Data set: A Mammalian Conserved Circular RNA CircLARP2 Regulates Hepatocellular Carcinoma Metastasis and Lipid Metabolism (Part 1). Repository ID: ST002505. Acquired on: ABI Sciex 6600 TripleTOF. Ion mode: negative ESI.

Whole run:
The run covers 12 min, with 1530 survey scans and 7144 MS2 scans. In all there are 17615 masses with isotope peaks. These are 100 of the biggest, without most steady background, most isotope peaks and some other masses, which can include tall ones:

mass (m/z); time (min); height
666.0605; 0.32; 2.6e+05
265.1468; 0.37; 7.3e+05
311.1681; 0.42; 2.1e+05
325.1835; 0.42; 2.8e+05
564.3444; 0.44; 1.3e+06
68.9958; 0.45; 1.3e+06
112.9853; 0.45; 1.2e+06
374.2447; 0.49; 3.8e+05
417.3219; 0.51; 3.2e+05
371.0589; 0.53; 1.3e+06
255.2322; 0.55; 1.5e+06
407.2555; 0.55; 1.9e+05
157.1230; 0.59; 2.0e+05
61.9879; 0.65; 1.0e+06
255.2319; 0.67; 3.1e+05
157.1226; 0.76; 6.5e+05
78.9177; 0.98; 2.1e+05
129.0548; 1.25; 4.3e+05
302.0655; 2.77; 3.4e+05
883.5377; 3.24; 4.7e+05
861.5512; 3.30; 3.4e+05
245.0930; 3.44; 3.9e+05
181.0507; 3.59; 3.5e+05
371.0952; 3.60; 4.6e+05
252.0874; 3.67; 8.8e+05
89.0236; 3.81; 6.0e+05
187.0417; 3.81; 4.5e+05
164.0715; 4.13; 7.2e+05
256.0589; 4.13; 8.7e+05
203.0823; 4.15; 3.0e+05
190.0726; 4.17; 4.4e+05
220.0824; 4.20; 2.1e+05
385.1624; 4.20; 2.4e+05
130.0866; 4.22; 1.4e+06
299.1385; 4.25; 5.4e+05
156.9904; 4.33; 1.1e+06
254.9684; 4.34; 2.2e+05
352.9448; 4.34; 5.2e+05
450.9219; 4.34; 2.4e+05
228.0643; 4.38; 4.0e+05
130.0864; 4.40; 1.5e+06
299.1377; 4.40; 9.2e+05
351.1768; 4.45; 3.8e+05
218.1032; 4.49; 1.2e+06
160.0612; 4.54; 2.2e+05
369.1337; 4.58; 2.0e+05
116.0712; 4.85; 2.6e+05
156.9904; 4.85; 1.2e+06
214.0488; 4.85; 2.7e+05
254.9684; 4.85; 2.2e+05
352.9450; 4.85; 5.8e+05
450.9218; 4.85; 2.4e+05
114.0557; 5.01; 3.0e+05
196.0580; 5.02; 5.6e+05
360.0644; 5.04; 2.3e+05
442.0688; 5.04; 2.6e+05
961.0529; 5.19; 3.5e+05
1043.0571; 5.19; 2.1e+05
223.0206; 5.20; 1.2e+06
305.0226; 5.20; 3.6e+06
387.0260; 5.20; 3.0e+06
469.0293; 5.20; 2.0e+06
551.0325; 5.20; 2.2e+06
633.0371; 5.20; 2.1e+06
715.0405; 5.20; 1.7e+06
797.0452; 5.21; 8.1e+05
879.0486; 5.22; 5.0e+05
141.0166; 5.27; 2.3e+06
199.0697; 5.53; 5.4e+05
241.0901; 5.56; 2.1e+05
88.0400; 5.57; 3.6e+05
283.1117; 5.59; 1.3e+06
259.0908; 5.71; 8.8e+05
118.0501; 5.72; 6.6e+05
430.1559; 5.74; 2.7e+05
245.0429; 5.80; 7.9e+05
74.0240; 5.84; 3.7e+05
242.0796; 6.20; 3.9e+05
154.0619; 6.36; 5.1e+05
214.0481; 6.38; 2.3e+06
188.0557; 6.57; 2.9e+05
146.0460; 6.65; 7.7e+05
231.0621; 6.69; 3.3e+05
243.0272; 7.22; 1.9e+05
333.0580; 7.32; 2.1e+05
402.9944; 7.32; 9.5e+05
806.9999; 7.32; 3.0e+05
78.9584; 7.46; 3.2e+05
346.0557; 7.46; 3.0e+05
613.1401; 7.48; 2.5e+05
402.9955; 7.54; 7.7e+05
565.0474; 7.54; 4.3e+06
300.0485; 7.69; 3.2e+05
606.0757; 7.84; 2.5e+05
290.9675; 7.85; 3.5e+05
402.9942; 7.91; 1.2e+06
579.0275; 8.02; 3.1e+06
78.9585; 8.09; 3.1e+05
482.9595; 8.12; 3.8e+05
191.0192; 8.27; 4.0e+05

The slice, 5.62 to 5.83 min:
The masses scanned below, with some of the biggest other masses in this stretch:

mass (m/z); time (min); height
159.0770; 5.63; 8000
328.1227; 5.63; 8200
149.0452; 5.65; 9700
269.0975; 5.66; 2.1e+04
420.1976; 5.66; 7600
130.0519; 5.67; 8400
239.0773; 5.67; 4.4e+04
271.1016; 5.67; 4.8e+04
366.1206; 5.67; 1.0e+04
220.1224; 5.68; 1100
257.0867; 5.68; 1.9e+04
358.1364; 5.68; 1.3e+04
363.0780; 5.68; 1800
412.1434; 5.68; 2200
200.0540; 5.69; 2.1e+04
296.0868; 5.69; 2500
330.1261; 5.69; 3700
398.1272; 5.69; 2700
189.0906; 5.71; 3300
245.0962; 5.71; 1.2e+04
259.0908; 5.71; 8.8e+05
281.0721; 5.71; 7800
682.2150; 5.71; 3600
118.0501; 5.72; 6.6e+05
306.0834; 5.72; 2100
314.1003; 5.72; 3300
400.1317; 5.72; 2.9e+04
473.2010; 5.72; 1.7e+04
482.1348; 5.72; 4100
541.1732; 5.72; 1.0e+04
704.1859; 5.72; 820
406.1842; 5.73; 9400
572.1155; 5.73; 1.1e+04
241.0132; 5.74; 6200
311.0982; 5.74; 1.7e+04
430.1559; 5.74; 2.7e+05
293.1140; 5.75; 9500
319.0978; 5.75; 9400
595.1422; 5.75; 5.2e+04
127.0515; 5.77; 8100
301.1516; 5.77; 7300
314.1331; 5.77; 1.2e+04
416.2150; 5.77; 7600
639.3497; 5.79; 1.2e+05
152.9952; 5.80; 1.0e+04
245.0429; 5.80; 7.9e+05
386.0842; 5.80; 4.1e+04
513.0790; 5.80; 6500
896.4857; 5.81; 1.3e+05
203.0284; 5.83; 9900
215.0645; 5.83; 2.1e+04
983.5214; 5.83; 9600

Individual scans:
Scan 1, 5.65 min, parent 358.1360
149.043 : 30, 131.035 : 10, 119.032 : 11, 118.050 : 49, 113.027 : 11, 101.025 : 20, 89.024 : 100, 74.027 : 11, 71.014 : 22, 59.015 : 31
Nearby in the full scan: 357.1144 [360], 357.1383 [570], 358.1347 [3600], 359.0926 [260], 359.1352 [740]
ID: The ion is C12H24NO11-.
Assigned peaks: 131.035: C5H7O4-; 118.050: C4H8NO3-; 101.025: C4H5O3-; 89.024: C3H5O3-; 71.014: C3H3O2-; 59.015: C2H3O2-

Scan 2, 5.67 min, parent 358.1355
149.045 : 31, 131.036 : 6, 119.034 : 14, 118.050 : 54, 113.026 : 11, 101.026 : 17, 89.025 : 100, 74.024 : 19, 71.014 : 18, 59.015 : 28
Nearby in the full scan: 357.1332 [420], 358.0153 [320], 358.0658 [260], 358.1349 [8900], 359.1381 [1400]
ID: The ion is C12H24NO11-.
Assigned peaks: 149.045: C5H9O5-; 119.034: C4H7O4-; 118.050: C4H8NO3-; 89.025: C3H5O3-; 74.024: C2H4NO2-; 71.014: C3H3O2-; 59.015: C2H3O2-

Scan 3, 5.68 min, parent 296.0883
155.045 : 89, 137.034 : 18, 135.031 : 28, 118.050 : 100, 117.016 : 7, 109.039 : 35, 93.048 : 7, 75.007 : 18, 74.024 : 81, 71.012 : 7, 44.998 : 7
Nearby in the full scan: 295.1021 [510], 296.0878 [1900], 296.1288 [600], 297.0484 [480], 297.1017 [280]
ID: Tentative composition C12H14N3O6-. Another ion of the same compound would help confirm this.
Assigned peaks: 155.045: C6H7N2O3-; 135.031: C4H7O5-; 118.050: C4H8NO3-; 74.024: C2H4NO2-; 44.998: CHO2-

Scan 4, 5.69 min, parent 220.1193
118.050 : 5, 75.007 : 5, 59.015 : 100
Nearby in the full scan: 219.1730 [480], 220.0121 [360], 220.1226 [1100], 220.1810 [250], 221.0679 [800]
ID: Likely formula C9H19NO5 ([M-H]-, ion C9H18NO5-).
Assigned peaks: 118.050: C4H8NO3-; 59.015: C2H3O2-

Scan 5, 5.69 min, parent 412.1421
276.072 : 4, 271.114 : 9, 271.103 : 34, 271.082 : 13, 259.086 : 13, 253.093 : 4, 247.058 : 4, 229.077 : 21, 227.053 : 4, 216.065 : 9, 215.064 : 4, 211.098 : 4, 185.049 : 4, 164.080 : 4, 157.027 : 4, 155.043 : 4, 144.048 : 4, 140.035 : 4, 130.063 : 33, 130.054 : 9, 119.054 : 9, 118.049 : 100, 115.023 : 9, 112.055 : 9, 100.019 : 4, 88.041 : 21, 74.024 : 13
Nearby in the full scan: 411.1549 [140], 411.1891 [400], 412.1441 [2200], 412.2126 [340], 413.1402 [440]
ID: By mass alone: 88.041 C3H6NO2-, 74.024 C2H4NO2-.

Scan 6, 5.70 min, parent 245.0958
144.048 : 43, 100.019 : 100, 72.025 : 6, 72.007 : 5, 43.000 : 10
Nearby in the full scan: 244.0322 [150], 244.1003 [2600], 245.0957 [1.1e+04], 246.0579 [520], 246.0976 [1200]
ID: Ranked ion formulas (unconfirmed): C10H17N2O3S- 0.38.

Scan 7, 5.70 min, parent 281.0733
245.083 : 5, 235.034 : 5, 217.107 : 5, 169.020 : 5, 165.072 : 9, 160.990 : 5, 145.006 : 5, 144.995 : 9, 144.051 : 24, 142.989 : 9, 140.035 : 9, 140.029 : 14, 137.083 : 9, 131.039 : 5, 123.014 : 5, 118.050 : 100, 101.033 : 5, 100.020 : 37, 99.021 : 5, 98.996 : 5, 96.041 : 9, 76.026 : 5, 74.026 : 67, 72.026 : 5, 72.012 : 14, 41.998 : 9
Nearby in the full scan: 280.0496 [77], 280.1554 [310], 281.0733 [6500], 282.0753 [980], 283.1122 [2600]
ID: By mass alone: 140.035 C6H6NO3-, 118.050 C4H8NO3-, 74.026 C2H4NO2-.

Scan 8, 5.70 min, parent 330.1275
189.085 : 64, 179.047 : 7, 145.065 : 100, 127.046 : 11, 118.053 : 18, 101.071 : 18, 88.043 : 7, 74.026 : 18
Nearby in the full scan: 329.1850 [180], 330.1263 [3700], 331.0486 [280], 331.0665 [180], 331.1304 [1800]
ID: Mass differences fit C8H13NO5 to 127.046. By mass alone: 101.071 C4H9N2O-, 74.026 C2H4NO2-.

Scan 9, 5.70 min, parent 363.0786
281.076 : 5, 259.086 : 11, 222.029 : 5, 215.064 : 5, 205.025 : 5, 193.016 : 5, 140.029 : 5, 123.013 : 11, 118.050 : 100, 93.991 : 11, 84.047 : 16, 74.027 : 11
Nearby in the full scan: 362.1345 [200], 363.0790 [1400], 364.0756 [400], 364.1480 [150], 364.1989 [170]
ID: By mass alone: 118.050 C4H8NO3-, 84.047 C4H6NO-.

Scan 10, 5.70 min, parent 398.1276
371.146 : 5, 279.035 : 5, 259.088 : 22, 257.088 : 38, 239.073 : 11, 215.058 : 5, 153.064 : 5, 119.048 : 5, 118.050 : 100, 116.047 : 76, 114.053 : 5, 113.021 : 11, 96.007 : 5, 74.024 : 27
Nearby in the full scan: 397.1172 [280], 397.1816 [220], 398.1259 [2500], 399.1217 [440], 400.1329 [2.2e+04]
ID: Probably not a sample metabolite as such: magnesium adduct ion, MgC12H23N4O8Na-.

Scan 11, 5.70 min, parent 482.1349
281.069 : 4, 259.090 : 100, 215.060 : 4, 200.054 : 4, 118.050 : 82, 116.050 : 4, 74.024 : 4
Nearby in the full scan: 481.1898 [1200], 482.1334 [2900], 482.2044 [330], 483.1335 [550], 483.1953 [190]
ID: Ranked ion formulas (unconfirmed): C18H28NO12S- 0.70. The first would be C18H29NO12S as [M-H]-. Under C18H28NO12S-: peaks explained: 281.069 C10H17O7S-, 215.060 C6H15O6S-, 200.054 C12H10NS-, 118.050 C4H8NO3-, 116.050 C8H6N-, 74.024 C2H4NO2-.

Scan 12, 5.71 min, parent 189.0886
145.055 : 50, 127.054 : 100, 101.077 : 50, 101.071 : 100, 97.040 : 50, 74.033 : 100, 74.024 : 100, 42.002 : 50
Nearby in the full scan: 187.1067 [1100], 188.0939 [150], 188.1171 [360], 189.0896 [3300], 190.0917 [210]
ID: Likely formula C7H14N2O4 ([M-H]-, ion C7H13N2O4-). Much of the strong signal is not assigned to this ion.

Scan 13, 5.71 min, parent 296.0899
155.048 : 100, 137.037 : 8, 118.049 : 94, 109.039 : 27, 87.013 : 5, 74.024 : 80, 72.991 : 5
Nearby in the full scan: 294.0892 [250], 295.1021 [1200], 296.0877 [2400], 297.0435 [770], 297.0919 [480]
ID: Tentative composition C12H14N3O6-. Another ion of the same compound would help confirm this.
Assigned peaks: 155.048: C9H5N3-•; 74.024: C2H4NO2-

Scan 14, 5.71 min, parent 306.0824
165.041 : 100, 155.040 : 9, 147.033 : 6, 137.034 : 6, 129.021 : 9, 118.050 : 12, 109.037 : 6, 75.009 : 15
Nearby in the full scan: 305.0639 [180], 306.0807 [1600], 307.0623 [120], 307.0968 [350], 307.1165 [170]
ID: Tentative composition C11H16NO9-. Possibly formed in the source.
Assigned peaks: 165.041: C5H9O6-; 118.050: C4H8NO3-; 75.009: C2H3O3-

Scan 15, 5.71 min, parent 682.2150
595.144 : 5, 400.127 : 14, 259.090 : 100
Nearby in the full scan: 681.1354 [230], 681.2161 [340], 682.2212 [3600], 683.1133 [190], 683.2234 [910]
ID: Ranked ion formulas (unconfirmed): C34H36NO14- 0.25.

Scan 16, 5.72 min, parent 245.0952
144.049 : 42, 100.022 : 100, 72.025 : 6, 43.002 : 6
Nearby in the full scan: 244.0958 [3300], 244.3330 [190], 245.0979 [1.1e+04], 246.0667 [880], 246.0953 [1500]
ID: Ranked ion formulas (unconfirmed): C10H17N2O3S- 0.09.

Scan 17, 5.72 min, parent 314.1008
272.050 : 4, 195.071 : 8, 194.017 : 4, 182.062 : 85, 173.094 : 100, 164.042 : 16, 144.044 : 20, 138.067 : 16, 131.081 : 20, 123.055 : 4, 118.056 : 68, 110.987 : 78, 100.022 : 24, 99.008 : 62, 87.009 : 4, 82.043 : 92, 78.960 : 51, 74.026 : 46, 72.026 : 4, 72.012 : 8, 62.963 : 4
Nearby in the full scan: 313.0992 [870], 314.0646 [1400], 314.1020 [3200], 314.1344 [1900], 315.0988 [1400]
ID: Likely formula C12H17N3O7 ([M-H]-, ion C12H16N3O7-). Likely class: Purine nucleosides. A better scan would help confirm this. The spectrum may be mixed.
Assigned peaks: 173.094: C7H13N2O3-; 144.044: C9H6NO-; 138.067: C6H8N3O-; 131.081: C5H11N2O2-; 99.008: C4H3O3-; 87.009: C3H3O3-; 74.026: C2H4NO2-

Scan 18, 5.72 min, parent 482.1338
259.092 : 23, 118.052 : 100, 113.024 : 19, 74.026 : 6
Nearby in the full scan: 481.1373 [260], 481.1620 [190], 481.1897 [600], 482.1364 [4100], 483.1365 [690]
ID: By mass alone: 113.024 C5H5O3-, 74.026 C2H4NO2-. Ranked ion formulas (unconfirmed): C18H28NO12S- 0.29.

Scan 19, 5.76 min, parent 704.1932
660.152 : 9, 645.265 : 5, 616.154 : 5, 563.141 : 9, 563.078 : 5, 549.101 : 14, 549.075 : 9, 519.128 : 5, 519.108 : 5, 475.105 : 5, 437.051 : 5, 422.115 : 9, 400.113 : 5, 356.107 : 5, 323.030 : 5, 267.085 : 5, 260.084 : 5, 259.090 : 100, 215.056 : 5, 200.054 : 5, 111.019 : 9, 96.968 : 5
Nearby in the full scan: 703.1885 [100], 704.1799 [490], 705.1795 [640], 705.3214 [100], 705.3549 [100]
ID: Formula only (level 4): C29H34F3N3O14, [M-H]-.
Assigned peaks: 660.152: C28H29F3NO14- (loss of CH4N2); 111.019: C4H3N2O2-

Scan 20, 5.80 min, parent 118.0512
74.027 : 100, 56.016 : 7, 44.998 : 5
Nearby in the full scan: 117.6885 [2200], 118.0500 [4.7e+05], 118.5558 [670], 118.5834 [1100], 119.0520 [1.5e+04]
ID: The ion is C4H8NO3-. A better scan would help confirm this. Much of the strong signal is not assigned to this ion.

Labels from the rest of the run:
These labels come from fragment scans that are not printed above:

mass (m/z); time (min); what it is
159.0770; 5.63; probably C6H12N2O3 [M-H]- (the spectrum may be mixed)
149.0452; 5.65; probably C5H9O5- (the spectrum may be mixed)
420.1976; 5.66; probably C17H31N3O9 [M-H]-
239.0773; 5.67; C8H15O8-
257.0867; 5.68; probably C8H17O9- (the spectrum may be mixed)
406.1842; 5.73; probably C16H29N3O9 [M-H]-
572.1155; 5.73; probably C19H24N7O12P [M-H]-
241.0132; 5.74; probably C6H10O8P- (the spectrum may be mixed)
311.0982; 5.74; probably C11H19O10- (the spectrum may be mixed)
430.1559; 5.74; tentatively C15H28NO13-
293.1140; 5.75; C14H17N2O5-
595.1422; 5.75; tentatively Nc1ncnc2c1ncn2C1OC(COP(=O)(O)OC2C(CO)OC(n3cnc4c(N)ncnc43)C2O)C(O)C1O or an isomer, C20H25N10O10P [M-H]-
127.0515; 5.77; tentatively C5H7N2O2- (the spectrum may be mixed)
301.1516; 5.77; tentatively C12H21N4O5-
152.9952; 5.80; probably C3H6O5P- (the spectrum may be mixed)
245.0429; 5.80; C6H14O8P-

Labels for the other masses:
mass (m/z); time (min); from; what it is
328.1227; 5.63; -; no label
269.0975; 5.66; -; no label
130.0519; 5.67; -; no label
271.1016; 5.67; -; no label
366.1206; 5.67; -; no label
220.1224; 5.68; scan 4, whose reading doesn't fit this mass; no label
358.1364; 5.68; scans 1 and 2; C12H24NO11-
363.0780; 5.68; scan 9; no label
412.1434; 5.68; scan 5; no label
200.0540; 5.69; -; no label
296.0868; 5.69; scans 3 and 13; tentatively C12H14N3O6-
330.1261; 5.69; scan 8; no label
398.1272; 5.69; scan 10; probably a magnesium adduct ion
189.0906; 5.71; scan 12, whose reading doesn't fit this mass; no label
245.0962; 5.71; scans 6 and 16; no label
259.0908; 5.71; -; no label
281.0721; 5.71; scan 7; no label
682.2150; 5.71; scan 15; no label
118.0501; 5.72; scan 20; probably C4H8NO3- (the spectrum may be mixed)
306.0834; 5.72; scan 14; tentatively C11H16NO9-
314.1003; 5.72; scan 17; probably C12H17N3O7 [M-H]- (the spectrum may be mixed)
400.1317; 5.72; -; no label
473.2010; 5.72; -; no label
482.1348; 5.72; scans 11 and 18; no label
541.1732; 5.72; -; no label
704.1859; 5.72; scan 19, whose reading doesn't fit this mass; no label
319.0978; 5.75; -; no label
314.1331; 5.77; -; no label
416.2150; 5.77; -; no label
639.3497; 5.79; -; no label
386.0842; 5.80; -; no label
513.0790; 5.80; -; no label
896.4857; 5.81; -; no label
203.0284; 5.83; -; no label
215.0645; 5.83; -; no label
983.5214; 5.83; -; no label